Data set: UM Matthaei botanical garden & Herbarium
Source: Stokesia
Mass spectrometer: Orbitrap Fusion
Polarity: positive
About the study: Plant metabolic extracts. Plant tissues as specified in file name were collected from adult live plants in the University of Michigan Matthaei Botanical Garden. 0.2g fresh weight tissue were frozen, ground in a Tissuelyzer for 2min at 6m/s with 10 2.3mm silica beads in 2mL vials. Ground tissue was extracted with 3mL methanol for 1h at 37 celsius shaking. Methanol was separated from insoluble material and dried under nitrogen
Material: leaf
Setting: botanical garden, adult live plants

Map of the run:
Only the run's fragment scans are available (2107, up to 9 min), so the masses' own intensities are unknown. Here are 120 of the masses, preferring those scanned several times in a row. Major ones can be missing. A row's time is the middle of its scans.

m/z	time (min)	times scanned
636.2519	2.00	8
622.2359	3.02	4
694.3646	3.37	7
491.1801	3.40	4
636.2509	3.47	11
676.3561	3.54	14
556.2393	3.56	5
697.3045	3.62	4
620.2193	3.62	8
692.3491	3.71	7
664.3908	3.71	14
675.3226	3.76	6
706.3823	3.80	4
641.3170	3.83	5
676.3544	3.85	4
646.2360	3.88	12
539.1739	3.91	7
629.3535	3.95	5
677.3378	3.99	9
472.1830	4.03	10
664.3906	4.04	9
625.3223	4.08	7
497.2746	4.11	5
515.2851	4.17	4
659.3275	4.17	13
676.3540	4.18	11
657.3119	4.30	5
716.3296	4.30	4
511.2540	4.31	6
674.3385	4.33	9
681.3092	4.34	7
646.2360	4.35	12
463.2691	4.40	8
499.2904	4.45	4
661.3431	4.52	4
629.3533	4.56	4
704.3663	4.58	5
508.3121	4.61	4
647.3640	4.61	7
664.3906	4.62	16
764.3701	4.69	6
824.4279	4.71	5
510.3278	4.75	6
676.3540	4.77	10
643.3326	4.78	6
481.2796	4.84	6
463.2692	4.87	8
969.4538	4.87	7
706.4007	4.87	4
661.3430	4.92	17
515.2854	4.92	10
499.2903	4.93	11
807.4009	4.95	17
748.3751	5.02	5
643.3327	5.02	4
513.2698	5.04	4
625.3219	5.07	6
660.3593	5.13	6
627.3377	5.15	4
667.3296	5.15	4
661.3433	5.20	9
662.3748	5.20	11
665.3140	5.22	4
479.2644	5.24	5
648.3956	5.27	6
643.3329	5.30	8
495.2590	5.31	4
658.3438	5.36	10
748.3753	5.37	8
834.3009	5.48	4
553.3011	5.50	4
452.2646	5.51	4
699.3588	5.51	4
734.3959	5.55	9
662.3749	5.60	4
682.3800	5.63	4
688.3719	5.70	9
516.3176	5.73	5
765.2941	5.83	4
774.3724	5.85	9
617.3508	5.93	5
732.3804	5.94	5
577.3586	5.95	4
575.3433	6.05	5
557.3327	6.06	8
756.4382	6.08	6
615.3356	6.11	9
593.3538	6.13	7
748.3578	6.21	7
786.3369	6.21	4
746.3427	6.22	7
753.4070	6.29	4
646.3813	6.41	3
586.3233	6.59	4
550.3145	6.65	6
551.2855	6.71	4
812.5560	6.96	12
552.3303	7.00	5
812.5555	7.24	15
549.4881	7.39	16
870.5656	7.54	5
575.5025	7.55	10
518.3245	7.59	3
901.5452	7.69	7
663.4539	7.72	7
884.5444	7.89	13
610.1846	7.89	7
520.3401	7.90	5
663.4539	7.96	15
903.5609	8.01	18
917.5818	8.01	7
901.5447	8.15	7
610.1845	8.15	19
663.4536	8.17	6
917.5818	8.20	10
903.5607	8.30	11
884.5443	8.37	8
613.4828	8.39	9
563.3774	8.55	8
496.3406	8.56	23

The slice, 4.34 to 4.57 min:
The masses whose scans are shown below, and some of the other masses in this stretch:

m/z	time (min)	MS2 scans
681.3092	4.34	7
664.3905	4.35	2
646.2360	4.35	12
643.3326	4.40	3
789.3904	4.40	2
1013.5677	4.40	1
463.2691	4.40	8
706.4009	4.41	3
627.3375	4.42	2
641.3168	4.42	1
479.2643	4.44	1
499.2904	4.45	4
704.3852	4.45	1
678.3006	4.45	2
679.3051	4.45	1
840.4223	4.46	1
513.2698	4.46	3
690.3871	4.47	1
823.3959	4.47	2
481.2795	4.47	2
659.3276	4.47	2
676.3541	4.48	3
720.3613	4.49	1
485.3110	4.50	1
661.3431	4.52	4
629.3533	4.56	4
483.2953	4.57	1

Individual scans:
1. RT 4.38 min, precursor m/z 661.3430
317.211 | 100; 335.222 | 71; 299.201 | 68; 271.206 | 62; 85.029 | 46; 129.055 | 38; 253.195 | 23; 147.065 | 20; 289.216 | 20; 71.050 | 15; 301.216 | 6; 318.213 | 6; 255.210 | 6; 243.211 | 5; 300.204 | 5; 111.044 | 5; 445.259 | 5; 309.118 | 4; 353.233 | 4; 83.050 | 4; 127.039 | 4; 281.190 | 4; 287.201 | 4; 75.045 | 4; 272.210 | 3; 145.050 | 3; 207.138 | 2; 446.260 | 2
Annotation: Ion C32H53O14+, likely [M+H]+ of C32H52O14; structure open. Class: Prenol lipids.
Peak assignments: 353.233: C20H33O5+; 335.222: C20H31O4+; 317.211: C20H29O3+; 309.118: C12H21O9+; 301.216: C20H29O2+; 299.201: C20H27O2+; 289.216: C19H29O2+; 271.206: C19H27O+; 255.210: C19H27+; 253.195: C19H25+; 243.211: C18H27+; 147.065: C6H11O4+; 129.055: C6H9O3+; 127.039: C6H7O3+; 111.044: C6H7O2+; 85.029: C4H5O2+; 83.050: C5H7O+; 71.050: C4H7O+

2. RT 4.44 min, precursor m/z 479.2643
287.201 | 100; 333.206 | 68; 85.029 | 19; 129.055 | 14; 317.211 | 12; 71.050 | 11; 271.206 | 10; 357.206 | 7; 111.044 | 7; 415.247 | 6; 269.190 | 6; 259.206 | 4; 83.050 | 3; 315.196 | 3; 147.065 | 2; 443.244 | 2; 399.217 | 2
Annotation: The ion is C26H39O8+.
Peak assignments: 415.247: C25H35O5+ loss of CH2O2 + H2O; 357.206: C22H29O4+; 333.206: C20H29O4+; 317.211: C20H29O3+; 287.201: C19H27O2+; 271.206: C19H27O+; 269.190: C19H25O+; 129.055: C6H9O3+; 111.044: C6H7O2+; 85.029: C4H5O2+; 71.050: C4H7O+

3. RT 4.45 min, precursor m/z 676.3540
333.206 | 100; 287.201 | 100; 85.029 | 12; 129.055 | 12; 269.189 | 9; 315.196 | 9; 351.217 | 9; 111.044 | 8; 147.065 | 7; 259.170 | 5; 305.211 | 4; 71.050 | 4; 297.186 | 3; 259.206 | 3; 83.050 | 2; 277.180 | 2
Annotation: Ion C32H54NO14+, likely [M+NH4]+ of C32H50O14; structure open. Class: Prenol lipids.
Peak assignments: 351.217: C20H31O5+; 333.206: C20H29O4+; 315.196: C20H27O3+; 287.201: C19H27O2+; 269.189: C19H25O+; 259.170: C17H23O2+; 147.065: C6H11O4+; 129.055: C6H9O3+; 111.044: C6H7O2+; 85.029: C4H5O2+

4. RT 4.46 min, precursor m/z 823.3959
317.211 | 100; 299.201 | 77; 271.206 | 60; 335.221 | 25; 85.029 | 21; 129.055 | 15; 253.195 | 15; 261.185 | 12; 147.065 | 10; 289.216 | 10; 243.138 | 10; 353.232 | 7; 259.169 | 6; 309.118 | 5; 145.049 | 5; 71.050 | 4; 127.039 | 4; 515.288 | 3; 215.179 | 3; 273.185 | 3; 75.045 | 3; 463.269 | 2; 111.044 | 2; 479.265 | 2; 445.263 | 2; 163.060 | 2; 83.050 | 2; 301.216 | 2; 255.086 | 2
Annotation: Ion C38H63O19+, likely [M+H]+ of C38H62O19; structure open.
Peak assignments: 353.232: C20H33O5+; 335.221: C20H31O4+; 317.211: C20H29O3+; 309.118: C12H21O9+; 299.201: C20H27O2+; 289.216: C19H29O2+; 271.206: C19H27O+; 261.185: C17H25O2+; 259.169: C17H23O2+; 253.195: C19H25+; 243.138: C16H19O2+; 147.065: C6H11O4+; 145.049: C6H9O4+; 129.055: C6H9O3+; 127.039: C6H7O3+; 85.029: C4H5O2+; 71.050: C4H7O+

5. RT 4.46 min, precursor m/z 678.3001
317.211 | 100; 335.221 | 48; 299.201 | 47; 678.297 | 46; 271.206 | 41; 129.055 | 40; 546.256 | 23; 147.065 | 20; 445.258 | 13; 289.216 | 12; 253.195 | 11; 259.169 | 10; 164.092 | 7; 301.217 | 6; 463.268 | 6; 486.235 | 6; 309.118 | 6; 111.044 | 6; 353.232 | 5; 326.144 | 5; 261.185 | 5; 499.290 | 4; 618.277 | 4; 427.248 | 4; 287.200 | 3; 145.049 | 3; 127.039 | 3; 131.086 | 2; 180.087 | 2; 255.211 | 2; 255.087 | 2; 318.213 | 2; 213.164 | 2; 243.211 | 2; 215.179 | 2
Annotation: Tentative formulas, best first: C30H48NO16+, score 0.37. Low-mass fragments fit 129.055 C6H9O3+, 111.044 C6H7O2+.

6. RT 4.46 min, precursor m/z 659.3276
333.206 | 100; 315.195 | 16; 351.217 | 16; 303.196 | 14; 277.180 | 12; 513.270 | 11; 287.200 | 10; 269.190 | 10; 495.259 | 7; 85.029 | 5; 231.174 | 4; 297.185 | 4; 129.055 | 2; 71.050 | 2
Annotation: Appears at about the same time as scan 3, and the two masses fit one molecule, C32H50O14, as [M+NH4]+ there and [M+H]+ here. The ion is then C32H51O14+.
Peak assignments: 513.270: C26H41O10+; 495.259: C26H39O9+; 351.217: C20H31O5+; 333.206: C20H29O4+; 315.195: C20H27O3+; 303.196: C19H27O3+; 287.200: C19H27O2+; 277.180: C17H25O3+; 269.190: C19H25O+; 231.174: C16H23O+; 85.029: C4H5O2+

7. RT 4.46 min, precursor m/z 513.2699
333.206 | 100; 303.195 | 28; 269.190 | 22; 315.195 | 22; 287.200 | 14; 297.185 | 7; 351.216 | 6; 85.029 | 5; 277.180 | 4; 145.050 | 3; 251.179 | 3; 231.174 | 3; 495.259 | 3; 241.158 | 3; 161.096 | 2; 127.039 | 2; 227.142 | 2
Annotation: The ion is C26H41O10+.
Peak assignments: 351.216: C20H31O5+; 333.206: C20H29O4+; 315.195: C20H27O3+; 303.195: C19H27O3+; 287.200: C19H27O2+; 269.190: C19H25O+; 85.029: C4H5O2+

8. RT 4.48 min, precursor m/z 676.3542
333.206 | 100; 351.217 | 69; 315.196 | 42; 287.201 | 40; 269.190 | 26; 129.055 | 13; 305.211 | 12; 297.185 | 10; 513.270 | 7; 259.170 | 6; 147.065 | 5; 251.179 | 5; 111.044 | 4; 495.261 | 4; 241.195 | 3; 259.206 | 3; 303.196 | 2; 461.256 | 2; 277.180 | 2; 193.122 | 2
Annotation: Ion C32H54NO14+, likely [M+NH4]+ of C32H50O14; structure open.
Peak assignments: 513.270: C26H41O10+; 495.261: C26H39O9+; 351.217: C20H31O5+; 333.206: C20H29O4+; 315.196: C20H27O3+; 305.211: C19H29O3+; 297.185: C20H25O2+; 287.201: C19H27O2+; 269.190: C19H25O+; 259.170: C17H23O2+; 251.179: C19H23+; 147.065: C6H11O4+; 129.055: C6H9O3+; 111.044: C6H7O2+

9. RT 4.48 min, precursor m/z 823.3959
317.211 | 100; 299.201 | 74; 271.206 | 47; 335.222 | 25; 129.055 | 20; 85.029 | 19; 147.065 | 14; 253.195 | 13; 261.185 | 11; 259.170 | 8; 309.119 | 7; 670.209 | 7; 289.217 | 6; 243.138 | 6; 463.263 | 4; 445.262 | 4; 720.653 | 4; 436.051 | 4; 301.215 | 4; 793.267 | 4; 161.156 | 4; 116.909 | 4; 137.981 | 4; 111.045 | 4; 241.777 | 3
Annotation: Ion C38H63O19+, likely [M+H]+ of C38H62O19; structure open.
Peak assignments: 335.222: C20H31O4+; 317.211: C20H29O3+; 309.119: C12H21O9+; 299.201: C20H27O2+; 289.217: C19H29O2+; 271.206: C19H27O+; 261.185: C17H25O2+; 259.170: C17H23O2+; 253.195: C19H25+; 243.138: C16H19O2+; 147.065: C6H11O4+; 129.055: C6H9O3+; 85.029: C4H5O2+

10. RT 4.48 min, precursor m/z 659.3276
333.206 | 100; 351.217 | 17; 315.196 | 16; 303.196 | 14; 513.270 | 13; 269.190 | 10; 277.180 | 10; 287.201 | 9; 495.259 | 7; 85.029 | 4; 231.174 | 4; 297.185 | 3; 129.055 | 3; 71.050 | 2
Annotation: Appears at about the same time as scan 3, and together they fit one molecule, C32H50O14, as [M+NH4]+ there and [M+H]+ here. The ion is then C32H51O14+.
Peak assignments: 513.270: C26H41O10+; 495.259: C26H39O9+; 351.217: C20H31O5+; 333.206: C20H29O4+; 315.196: C20H27O3+; 303.196: C19H27O3+; 287.201: C19H27O2+; 277.180: C17H25O3+; 269.190: C19H25O+; 85.029: C4H5O2+

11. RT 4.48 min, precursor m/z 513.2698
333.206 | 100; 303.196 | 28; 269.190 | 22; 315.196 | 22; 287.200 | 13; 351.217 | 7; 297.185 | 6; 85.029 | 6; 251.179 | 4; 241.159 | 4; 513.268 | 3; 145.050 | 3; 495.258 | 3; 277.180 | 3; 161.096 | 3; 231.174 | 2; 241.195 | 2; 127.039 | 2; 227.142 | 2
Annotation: The ion is C26H41O10+.
Peak assignments: 513.268: C26H41O10+ (precursor); 351.217: C20H31O5+; 333.206: C20H29O4+; 315.196: C20H27O3+; 303.196: C19H27O3+; 287.200: C19H27O2+; 269.190: C19H25O+; 251.179: C19H23+; 85.029: C4H5O2+

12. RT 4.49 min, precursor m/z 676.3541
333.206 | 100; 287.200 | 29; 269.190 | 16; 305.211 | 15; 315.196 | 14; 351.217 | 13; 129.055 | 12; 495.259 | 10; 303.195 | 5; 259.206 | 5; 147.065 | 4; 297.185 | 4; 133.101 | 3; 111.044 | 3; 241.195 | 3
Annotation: Ion C32H54NO14+, likely [M+NH4]+ of C32H50O14; structure open.
Peak assignments: 495.259: C26H39O9+; 351.217: C20H31O5+; 333.206: C20H29O4+; 315.196: C20H27O3+; 305.211: C19H29O3+; 303.195: C19H27O3+; 297.185: C20H25O2+; 287.200: C19H27O2+; 269.190: C19H25O+; 259.206: C18H27O+; 147.065: C6H11O4+; 129.055: C6H9O3+

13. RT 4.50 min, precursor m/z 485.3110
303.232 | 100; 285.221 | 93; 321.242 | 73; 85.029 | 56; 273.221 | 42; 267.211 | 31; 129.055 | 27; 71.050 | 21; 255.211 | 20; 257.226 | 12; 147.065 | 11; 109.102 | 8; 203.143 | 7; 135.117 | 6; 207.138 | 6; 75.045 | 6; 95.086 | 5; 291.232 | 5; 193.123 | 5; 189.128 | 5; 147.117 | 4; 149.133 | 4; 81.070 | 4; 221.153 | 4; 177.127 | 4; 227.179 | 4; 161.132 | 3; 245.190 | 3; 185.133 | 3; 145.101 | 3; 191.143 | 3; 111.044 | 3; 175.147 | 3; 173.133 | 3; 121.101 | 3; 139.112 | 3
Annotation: Ion C26H45O8+, likely [M+H]+ of C26H44O8; structure open.
Peak assignments: 321.242: C20H33O3+; 303.232: C20H31O2+; 291.232: C19H31O2+; 273.221: C19H29O+; 257.226: C19H29+; 255.211: C19H27+; 207.138: C13H19O2+; 203.143: C14H19O+; 193.123: C12H17O2+; 189.128: C13H17O+; 149.133: C11H17+; 147.117: C11H15+; 147.065: C6H11O4+; 135.117: C10H15+; 129.055: C6H9O3+; 109.102: C8H13+; 95.086: C7H11+; 85.029: C4H5O2+; 75.045: C3H7O2+; 71.050: C4H7O+

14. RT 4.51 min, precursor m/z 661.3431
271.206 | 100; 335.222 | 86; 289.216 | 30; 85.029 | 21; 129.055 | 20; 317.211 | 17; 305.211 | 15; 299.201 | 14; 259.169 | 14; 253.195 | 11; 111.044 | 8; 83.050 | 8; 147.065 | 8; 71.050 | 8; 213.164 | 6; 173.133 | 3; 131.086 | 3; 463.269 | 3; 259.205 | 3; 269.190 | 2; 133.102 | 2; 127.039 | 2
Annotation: The ion is C32H53O14+. Class: Prenol lipids.
Peak assignments: 335.222: C20H31O4+; 317.211: C20H29O3+; 305.211: C19H29O3+; 299.201: C20H27O2+; 289.216: C19H29O2+; 271.206: C19H27O+; 259.169: C17H23O2+; 253.195: C19H25+; 213.164: C16H21+; 147.065: C6H11O4+; 129.055: C6H9O3+; 111.044: C6H7O2+; 85.029: C4H5O2+; 83.050: C5H7O+; 71.050: C4H7O+

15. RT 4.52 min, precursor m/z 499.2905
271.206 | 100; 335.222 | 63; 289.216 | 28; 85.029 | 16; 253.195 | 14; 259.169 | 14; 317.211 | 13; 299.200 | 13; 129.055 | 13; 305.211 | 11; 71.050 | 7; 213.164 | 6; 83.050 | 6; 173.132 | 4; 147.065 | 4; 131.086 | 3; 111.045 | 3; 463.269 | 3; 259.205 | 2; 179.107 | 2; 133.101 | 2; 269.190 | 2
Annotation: Ion C26H43O9+, likely [M+H]+ of C26H42O9; structure open.
Peak assignments: 335.222: C20H31O4+; 317.211: C20H29O3+; 305.211: C19H29O3+; 289.216: C19H29O2+; 271.206: C19H27O+; 259.169: C17H23O2+; 253.195: C19H25+; 213.164: C16H21+; 173.132: C13H17+; 129.055: C6H9O3+; 85.029: C4H5O2+; 83.050: C5H7O+; 71.050: C4H7O+

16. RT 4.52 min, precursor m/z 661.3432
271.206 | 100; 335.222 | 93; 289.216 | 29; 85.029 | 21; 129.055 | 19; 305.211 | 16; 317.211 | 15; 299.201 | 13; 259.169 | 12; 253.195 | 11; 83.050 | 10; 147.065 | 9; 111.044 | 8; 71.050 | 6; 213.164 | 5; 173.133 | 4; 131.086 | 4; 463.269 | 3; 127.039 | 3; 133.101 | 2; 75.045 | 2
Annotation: Ion C32H53O14+, likely [M+H]+ of C32H52O14; structure open.
Peak assignments: 335.222: C20H31O4+; 317.211: C20H29O3+; 305.211: C19H29O3+; 299.201: C20H27O2+; 289.216: C19H29O2+; 271.206: C19H27O+; 259.169: C17H23O2+; 253.195: C19H25+; 213.164: C16H21+; 147.065: C6H11O4+; 129.055: C6H9O3+; 111.044: C6H7O2+; 85.029: C4H5O2+; 83.050: C5H7O+; 71.050: C4H7O+

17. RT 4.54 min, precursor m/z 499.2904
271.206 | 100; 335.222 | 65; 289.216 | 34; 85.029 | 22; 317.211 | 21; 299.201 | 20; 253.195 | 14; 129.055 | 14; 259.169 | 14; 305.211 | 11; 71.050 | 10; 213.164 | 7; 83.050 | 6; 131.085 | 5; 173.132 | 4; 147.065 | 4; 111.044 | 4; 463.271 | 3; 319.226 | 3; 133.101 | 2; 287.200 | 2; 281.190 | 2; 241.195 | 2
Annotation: Ion C26H43O9+, likely [M+H]+ of C26H42O9; structure open.
Peak assignments: 335.222: C20H31O4+; 317.211: C20H29O3+; 305.211: C19H29O3+; 289.216: C19H29O2+; 271.206: C19H27O+; 259.169: C17H23O2+; 253.195: C19H25+; 213.164: C16H21+; 173.132: C13H17+; 147.065: C6H11O4+; 131.085: C10H11+; 129.055: C6H9O3+; 85.029: C4H5O2+; 83.050: C5H7O+; 71.050: C4H7O+

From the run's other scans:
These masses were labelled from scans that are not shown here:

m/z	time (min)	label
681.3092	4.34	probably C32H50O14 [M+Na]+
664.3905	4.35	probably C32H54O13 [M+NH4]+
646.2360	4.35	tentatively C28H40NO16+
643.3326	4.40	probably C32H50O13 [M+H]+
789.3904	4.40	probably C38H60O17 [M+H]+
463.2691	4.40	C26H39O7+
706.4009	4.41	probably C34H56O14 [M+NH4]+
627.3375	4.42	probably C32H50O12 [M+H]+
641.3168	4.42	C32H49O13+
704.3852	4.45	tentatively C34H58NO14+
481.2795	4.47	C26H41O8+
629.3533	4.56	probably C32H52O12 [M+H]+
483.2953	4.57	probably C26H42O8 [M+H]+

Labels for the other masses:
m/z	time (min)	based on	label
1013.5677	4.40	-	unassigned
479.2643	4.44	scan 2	C26H39O8+
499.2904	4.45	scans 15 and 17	probably C26H42O9 [M+H]+
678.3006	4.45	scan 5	unassigned
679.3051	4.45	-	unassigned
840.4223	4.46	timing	probably [M+NH4]+ of the molecule that gives 823.3959 (C38H62O19)
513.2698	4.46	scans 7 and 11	C26H41O10+
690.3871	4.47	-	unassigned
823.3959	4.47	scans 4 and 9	probably C38H62O19 [M+H]+
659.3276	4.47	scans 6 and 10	probably C32H50O14 [M+H]+
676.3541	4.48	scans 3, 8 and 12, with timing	probably [M+NH4]+ of the molecule that gives 659.3276 (C32H50O14)
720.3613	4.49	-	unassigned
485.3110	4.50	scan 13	probably C26H44O8 [M+H]+
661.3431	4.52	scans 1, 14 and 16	probably C32H52O14 [M+H]+

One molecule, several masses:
- At 4.47 min, 2 masses probably come from one molecule, C38H62O19: 823.3959 [M+H]+ and 840.4223 [M+NH4]+.
- At 4.47 min, 2 masses probably come from one molecule, C32H50O14: 659.3276 [M+H]+ and 676.3541 [M+NH4]+.